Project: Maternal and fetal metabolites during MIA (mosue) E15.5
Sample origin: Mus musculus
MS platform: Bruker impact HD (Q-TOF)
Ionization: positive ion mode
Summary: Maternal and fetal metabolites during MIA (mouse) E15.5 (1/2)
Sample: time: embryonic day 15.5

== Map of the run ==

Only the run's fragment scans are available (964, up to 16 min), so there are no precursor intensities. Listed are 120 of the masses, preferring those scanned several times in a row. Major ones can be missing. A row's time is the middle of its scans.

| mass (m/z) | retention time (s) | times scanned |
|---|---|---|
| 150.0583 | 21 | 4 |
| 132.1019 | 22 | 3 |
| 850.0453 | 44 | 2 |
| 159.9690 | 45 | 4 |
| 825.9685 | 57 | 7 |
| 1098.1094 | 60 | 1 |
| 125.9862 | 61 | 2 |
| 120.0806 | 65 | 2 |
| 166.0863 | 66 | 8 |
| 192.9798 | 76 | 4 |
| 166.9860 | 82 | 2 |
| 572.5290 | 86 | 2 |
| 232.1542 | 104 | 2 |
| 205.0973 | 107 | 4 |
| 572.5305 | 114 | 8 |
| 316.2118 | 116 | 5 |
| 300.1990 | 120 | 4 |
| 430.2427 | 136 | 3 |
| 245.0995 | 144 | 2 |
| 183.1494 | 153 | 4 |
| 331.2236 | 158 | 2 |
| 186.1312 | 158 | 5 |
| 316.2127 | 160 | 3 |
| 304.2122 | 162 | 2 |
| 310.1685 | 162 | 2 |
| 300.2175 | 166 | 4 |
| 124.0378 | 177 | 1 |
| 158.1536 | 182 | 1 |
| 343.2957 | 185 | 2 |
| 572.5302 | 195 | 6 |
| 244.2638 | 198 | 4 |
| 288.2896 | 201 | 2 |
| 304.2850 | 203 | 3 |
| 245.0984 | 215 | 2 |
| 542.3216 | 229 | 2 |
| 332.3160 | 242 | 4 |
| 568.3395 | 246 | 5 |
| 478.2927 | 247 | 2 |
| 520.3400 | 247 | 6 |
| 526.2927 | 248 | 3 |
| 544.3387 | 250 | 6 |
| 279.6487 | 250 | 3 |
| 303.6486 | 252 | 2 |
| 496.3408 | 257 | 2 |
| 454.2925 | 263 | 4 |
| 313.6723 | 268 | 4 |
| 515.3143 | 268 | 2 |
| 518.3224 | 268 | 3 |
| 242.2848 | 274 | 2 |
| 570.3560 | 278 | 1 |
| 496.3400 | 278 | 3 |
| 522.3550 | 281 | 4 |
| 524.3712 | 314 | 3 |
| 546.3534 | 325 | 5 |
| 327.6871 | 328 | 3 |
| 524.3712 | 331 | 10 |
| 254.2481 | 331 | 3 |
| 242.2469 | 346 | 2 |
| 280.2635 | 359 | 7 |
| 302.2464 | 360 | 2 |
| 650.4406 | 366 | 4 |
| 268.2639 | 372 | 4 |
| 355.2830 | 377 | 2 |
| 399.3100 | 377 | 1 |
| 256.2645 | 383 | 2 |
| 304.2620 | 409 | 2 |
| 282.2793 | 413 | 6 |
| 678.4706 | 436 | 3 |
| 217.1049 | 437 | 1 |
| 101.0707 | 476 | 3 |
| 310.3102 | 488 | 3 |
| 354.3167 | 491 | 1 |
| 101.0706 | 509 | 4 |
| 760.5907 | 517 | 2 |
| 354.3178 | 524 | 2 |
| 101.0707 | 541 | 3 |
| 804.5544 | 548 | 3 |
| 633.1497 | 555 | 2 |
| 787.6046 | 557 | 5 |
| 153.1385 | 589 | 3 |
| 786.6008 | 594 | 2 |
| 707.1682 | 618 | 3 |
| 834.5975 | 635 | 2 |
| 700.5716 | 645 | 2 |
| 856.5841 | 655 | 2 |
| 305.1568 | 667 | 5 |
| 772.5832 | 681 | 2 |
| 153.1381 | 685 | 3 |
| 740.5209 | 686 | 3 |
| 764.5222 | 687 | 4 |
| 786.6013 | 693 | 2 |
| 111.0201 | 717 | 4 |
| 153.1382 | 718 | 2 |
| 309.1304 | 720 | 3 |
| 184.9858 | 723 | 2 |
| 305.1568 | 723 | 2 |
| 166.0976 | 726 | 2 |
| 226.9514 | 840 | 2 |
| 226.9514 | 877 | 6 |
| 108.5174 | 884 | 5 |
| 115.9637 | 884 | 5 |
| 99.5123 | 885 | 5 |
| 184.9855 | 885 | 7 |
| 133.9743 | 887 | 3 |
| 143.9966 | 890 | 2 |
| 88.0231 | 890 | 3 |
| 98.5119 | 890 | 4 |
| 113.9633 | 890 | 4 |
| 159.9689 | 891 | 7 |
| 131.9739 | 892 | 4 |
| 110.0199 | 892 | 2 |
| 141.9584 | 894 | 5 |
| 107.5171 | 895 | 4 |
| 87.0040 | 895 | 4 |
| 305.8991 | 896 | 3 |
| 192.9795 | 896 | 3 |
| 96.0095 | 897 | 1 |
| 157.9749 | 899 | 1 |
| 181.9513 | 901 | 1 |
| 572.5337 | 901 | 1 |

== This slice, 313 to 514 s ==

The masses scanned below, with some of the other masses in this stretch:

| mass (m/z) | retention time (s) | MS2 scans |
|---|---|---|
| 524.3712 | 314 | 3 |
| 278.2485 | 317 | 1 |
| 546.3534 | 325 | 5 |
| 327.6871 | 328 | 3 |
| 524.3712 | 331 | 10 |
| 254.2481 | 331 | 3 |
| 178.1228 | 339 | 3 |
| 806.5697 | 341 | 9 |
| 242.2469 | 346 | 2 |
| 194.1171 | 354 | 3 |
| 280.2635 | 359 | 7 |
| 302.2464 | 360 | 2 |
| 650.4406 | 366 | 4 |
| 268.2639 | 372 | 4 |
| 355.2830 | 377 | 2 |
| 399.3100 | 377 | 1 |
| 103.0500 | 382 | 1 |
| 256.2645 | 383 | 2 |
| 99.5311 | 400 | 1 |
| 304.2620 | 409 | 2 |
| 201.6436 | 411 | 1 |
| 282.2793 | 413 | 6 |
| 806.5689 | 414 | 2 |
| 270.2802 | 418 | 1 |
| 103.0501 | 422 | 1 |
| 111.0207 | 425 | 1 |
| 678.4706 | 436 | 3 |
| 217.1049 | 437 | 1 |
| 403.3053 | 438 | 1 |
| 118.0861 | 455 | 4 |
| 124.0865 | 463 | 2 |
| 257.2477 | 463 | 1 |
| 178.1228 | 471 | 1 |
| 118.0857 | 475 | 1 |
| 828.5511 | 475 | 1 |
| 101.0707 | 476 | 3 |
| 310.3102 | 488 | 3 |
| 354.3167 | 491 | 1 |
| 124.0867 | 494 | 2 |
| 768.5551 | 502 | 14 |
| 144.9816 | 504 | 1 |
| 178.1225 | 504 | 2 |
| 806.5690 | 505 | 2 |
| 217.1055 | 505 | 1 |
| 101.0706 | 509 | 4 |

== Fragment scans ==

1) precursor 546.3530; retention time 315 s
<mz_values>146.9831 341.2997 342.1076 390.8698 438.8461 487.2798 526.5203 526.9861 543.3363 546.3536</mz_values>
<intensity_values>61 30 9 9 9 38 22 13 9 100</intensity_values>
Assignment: Ion formula C26H54NNaO7P+; adduct and structure open. This ion alone may not settle the call.

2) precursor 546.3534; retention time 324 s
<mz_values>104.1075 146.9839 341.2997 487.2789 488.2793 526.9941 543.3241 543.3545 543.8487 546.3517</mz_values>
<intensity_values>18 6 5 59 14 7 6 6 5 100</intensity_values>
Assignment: Tentatively the lipid LPC 18:0 (C26H54NO7P, [M+Na]+). Confidence 0.68.
Peaks: 546.3517: C26H54NNaO7P+ precursor; 487.2789: C23H45NaO7P+ (C3H9N lost); 146.9839: C4H4O4P+; 104.1075: C5H14NO+

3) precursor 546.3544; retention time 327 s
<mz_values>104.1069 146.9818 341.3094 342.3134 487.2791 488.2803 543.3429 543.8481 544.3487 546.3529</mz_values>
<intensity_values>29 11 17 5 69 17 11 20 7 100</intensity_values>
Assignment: Likely the lipid LPC 18:0 (C26H54NO7P, [M+Na]+). Confidence 0.82.
Peaks: 487.2791: C23H45NaO7P+ (C3H9N lost); 146.9818: C2H5NaO4P+; 104.1069: C5H14NO+

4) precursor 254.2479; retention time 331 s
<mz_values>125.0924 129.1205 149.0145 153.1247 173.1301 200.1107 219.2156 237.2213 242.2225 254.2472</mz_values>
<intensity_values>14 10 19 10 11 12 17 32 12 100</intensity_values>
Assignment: C16H32NO+; most likely C16H31NO as [M+H]+. No structure assigned.

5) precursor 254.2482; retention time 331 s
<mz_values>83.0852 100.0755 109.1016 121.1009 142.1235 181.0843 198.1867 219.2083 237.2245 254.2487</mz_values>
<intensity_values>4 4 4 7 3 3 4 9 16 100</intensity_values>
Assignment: Ion formula probably C16H32NO+.

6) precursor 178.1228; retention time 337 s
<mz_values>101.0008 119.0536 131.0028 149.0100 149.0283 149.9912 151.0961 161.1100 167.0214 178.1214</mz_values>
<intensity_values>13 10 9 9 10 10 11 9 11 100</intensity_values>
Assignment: Ion formula probably C11H16NO+. This scan alone may not settle the call.

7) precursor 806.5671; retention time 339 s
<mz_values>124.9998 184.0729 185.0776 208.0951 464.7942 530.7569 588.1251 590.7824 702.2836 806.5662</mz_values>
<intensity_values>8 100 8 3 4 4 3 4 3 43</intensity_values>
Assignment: [M+H]+ of PC 38:6, C46H80NO8P (rule-based lipid annotation).
Peaks: 806.5662: C46H81NO8P+ precursor; 184.0729: C5H15NO4P+; 124.9998: C2H6O4P+

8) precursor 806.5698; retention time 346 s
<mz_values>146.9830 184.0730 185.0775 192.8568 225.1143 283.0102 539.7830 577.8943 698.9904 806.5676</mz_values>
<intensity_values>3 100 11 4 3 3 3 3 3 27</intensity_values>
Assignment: C46H81NO8P+; most likely C46H80NO8P as [M+H]+. No structure assigned. Confidence 0.93. Likely class: Glycerophospholipids.
Peaks: 806.5676: C46H81NO8P+ precursor; 184.0730: C5H15NO4P+

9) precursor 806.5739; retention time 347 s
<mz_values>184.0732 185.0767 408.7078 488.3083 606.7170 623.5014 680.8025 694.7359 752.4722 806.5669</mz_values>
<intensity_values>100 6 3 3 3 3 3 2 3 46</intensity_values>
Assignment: C46H81NO8P+; most likely C46H80NO8P as [M+H]+. No structure assigned. Confidence 0.91. Likely class: Glycerophospholipids. This scan alone may not settle the call.
Peaks: 806.5669: C46H81NO8P+ precursor; 184.0732: C5H15NO4P+

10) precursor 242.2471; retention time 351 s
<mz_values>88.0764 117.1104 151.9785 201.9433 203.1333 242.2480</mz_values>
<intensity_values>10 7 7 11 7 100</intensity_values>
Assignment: Ion formula probably C15H32NO+.

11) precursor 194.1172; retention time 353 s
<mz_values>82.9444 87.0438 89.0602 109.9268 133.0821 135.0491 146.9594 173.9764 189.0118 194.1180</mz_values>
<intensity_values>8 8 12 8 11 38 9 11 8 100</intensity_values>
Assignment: Ion formula probably C11H16NO2+. This scan alone may not settle the call.

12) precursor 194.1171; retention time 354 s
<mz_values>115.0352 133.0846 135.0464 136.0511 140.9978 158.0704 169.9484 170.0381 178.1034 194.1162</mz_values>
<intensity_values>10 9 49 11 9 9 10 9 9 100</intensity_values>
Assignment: Ion formula probably C11H16NO2+.

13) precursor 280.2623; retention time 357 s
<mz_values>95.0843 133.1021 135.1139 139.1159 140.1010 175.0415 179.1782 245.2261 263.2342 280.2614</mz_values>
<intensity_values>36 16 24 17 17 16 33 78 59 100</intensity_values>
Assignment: Ion formula C18H34NO+; adduct and structure open.

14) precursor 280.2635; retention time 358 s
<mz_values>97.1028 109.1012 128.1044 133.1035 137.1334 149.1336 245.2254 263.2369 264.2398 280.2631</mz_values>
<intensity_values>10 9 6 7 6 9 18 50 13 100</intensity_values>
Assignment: Tentatively the lipid FA 18:2 amide (C18H33NO, [M+H]+). Confidence 0.56.
Peaks: 280.2631: C18H34NO+ precursor; 263.2369: C18H31O+ (NH3 lost); 245.2254: C18H29+ (H2O + NH3 lost); 109.1012: C8H13+

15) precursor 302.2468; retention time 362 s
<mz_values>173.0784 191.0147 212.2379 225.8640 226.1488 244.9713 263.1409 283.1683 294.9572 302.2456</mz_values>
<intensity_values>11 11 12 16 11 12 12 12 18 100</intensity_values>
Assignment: Comes out with scan 14, and together they fit one molecule, C18H33NO, as [M+H]+ there and [M+Na]+ here. So this ion is probably C18H33NNaO+.

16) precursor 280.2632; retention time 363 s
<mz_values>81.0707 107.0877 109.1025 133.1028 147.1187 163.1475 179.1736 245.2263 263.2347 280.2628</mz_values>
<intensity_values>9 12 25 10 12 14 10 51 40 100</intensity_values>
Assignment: Tentatively the lipid FA 18:2 amide (C18H33NO, [M+H]+).

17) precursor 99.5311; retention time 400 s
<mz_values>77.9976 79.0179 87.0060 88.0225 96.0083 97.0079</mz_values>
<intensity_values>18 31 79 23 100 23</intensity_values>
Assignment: No confident formula. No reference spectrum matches.

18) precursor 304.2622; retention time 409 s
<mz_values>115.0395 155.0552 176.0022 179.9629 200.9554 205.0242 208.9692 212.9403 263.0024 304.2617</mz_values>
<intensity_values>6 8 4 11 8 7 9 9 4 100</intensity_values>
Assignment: Ion formula probably C18H35NNaO+. This ion alone may not settle the call.

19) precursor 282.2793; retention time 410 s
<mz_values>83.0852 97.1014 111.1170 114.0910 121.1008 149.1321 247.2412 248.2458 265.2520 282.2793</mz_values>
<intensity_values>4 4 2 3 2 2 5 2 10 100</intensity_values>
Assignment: Ion formula C18H36NO+; adduct and structure open. Confidence 0.99. Likely class: Fatty Acyls.
Peaks: 282.2793: C18H36NO+ precursor; 265.2520: C18H33O+ (NH3 lost); 247.2412: C18H31+ (H2O + NH3 lost); 149.1321: C11H17+; 121.1008: C9H13+; 114.0910: C6H12NO+; 111.1170: C8H15+; 97.1014: C7H13+; 83.0852: C6H11+

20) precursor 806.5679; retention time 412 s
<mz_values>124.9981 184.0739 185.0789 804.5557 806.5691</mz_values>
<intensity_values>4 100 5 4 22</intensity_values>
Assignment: phosphatidylcholine; PC 38:6; C46H80NO8P; [M+H]+. Only the total of carbons and double bonds is known.

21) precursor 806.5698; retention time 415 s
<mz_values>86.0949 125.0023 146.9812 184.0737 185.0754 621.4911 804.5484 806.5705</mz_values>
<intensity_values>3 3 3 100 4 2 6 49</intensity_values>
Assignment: C46H81NO8P+; most likely C46H80NO8P as [M+H]+. No structure assigned. Confidence 0.93. Likely class: Glycerophospholipids.

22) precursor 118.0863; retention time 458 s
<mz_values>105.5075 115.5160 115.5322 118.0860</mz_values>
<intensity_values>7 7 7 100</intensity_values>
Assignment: Ion formula probably C5H12NO2+. This scan alone may not settle the call.

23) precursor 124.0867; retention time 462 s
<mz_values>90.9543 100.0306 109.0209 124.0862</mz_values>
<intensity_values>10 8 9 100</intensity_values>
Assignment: C6H10N3+; most likely C6H9N3 as [M+H]+. No structure assigned.

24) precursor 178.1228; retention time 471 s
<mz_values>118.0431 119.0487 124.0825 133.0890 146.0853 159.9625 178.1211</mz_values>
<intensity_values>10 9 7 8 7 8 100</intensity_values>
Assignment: Ion formula probably C11H16NO+.

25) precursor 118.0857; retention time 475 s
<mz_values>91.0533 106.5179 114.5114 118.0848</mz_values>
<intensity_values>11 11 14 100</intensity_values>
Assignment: Ion formula probably C5H12NO2+. This scan alone may not settle the call.

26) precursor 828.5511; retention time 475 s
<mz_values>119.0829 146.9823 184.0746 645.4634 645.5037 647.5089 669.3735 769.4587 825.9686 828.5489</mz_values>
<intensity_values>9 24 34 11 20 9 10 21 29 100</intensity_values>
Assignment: Ion formula probably C48H79NO8P+.

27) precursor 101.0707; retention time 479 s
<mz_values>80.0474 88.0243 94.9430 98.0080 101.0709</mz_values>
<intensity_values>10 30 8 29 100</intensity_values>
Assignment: C4H9N2O+; most likely C4H8N2O as [M+H]+. No structure assigned.

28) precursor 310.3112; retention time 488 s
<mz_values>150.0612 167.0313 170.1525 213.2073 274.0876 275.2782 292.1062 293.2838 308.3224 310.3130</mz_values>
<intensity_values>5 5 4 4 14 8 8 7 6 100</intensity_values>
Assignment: Neutral losses: NH3 to 293.2838. No confident formula. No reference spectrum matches.

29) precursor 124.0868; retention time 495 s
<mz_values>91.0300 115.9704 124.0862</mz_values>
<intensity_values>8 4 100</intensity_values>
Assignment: Ion formula probably C6H10N3+. This scan alone may not settle the call.

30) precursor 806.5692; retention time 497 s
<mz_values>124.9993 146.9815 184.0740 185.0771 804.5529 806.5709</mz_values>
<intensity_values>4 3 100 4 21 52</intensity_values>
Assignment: C46H81NO8P+; most likely C46H80NO8P as [M+H]+. No structure assigned. Confidence 0.94. Likely class: Glycerophospholipids.
Peaks: 806.5709: C46H81NO8P+ precursor; 124.9993: C2H6O4P+

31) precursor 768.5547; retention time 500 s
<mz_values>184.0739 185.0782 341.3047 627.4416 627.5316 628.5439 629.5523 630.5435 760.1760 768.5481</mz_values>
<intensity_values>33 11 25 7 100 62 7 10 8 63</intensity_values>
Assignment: Ion formula C43H79NO8P+; adduct and structure open. Confidence 0.99. Likely class: Glycerophospholipids.
Peaks: 768.5481: C43H79NO8P+ precursor; 630.5435: C40H72NO4+; 628.5439: C37H75NO4P+; 627.5316: C41H71O4+; 341.3047: C21H41O3+

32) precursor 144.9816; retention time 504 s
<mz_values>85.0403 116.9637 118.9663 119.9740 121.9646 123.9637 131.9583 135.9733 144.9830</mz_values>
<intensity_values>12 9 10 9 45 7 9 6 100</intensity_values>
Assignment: Ion formula probably C5H2N2NaS+.

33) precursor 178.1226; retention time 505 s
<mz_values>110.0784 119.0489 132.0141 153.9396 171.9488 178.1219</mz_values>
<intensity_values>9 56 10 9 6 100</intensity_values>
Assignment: Ion formula C11H16NO+; adduct and structure open. Confidence 0.95.
Peaks: 178.1219: C11H16NO+ precursor; 119.0489: C8H7O+ (C3H9N lost)

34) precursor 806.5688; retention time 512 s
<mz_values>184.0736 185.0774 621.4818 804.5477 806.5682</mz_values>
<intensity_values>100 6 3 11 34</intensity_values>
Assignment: Level 3: PC 38:6 | C46H80NO8P | [M+H]+.
Peaks: 806.5682: C46H81NO8P+ precursor; 184.0736: C5H15NO4P+

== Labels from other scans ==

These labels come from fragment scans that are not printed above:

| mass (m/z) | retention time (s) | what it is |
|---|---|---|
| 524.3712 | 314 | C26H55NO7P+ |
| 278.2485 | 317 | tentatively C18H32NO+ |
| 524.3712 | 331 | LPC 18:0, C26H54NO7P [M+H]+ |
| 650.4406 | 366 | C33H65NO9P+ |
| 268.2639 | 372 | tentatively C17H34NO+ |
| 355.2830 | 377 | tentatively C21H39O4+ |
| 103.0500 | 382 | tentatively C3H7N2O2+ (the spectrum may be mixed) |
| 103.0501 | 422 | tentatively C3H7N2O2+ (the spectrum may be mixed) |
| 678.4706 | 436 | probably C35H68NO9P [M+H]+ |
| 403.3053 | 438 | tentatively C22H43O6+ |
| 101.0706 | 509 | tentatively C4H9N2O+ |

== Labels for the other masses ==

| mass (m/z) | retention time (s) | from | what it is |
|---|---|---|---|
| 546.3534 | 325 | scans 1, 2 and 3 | likely LPC 18:0, C26H54NO7P [M+Na]+ |
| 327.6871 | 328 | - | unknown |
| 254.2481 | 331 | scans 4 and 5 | probably C16H31NO [M+H]+ |
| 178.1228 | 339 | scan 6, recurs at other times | tentatively C11H16NO+ (perhaps background, or a peak's tail) |
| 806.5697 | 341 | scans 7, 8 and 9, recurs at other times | PC 38:6, C46H80NO8P [M+H]+ (perhaps background, or a peak's tail) |
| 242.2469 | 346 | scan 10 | tentatively C15H32NO+ |
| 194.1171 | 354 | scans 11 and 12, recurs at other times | tentatively C11H16NO2+ (perhaps background, or a peak's tail) |
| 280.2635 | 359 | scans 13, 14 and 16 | tentatively FA 18:2 amide, C18H33NO [M+H]+ |
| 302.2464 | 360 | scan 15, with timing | probably [M+Na]+ of the molecule that gives 280.2635 (tentatively FA 18:2 amide) |
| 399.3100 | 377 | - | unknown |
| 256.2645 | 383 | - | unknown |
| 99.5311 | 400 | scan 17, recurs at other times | unknown (perhaps background, or a peak's tail) |
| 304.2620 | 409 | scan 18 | tentatively C18H35NNaO+ |
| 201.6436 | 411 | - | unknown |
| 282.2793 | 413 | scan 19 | C18H36NO+ |
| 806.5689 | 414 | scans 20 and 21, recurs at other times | PC 38:6, C46H80NO8P [M+H]+ (perhaps background, or a peak's tail) |
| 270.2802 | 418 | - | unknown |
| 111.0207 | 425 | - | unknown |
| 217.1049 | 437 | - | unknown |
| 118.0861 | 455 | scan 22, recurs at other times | tentatively C5H12NO2+ (perhaps background, or a peak's tail) |
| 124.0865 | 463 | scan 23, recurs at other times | probably C6H9N3 [M+H]+ (perhaps background, or a peak's tail) |
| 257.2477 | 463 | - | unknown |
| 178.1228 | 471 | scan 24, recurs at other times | tentatively C11H16NO+ (perhaps background, or a peak's tail) |
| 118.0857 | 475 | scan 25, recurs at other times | tentatively C5H12NO2+ (perhaps background, or a peak's tail) |
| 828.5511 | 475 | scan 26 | tentatively C48H79NO8P+ |
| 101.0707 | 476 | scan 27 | probably C4H8N2O [M+H]+ |
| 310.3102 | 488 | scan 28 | unknown |
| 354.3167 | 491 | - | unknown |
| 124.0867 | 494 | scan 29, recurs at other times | tentatively C6H10N3+ (perhaps background, or a peak's tail) |
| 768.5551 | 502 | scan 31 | C43H79NO8P+ |
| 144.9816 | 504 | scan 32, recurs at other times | tentatively C5H2N2NaS+ (perhaps background, or a peak's tail) |
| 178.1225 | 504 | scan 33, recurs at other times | C11H16NO+ (perhaps background, or a peak's tail) |
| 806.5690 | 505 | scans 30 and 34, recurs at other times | PC 38:6, C46H80NO8P [M+H]+ (perhaps background, or a peak's tail) |
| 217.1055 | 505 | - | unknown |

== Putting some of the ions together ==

- At 359 s, 2 masses probably come from one molecule, tentatively FA 18:2 amide (C18H33NO): 280.2635 [M+H]+ and 302.2464 [M+Na]+.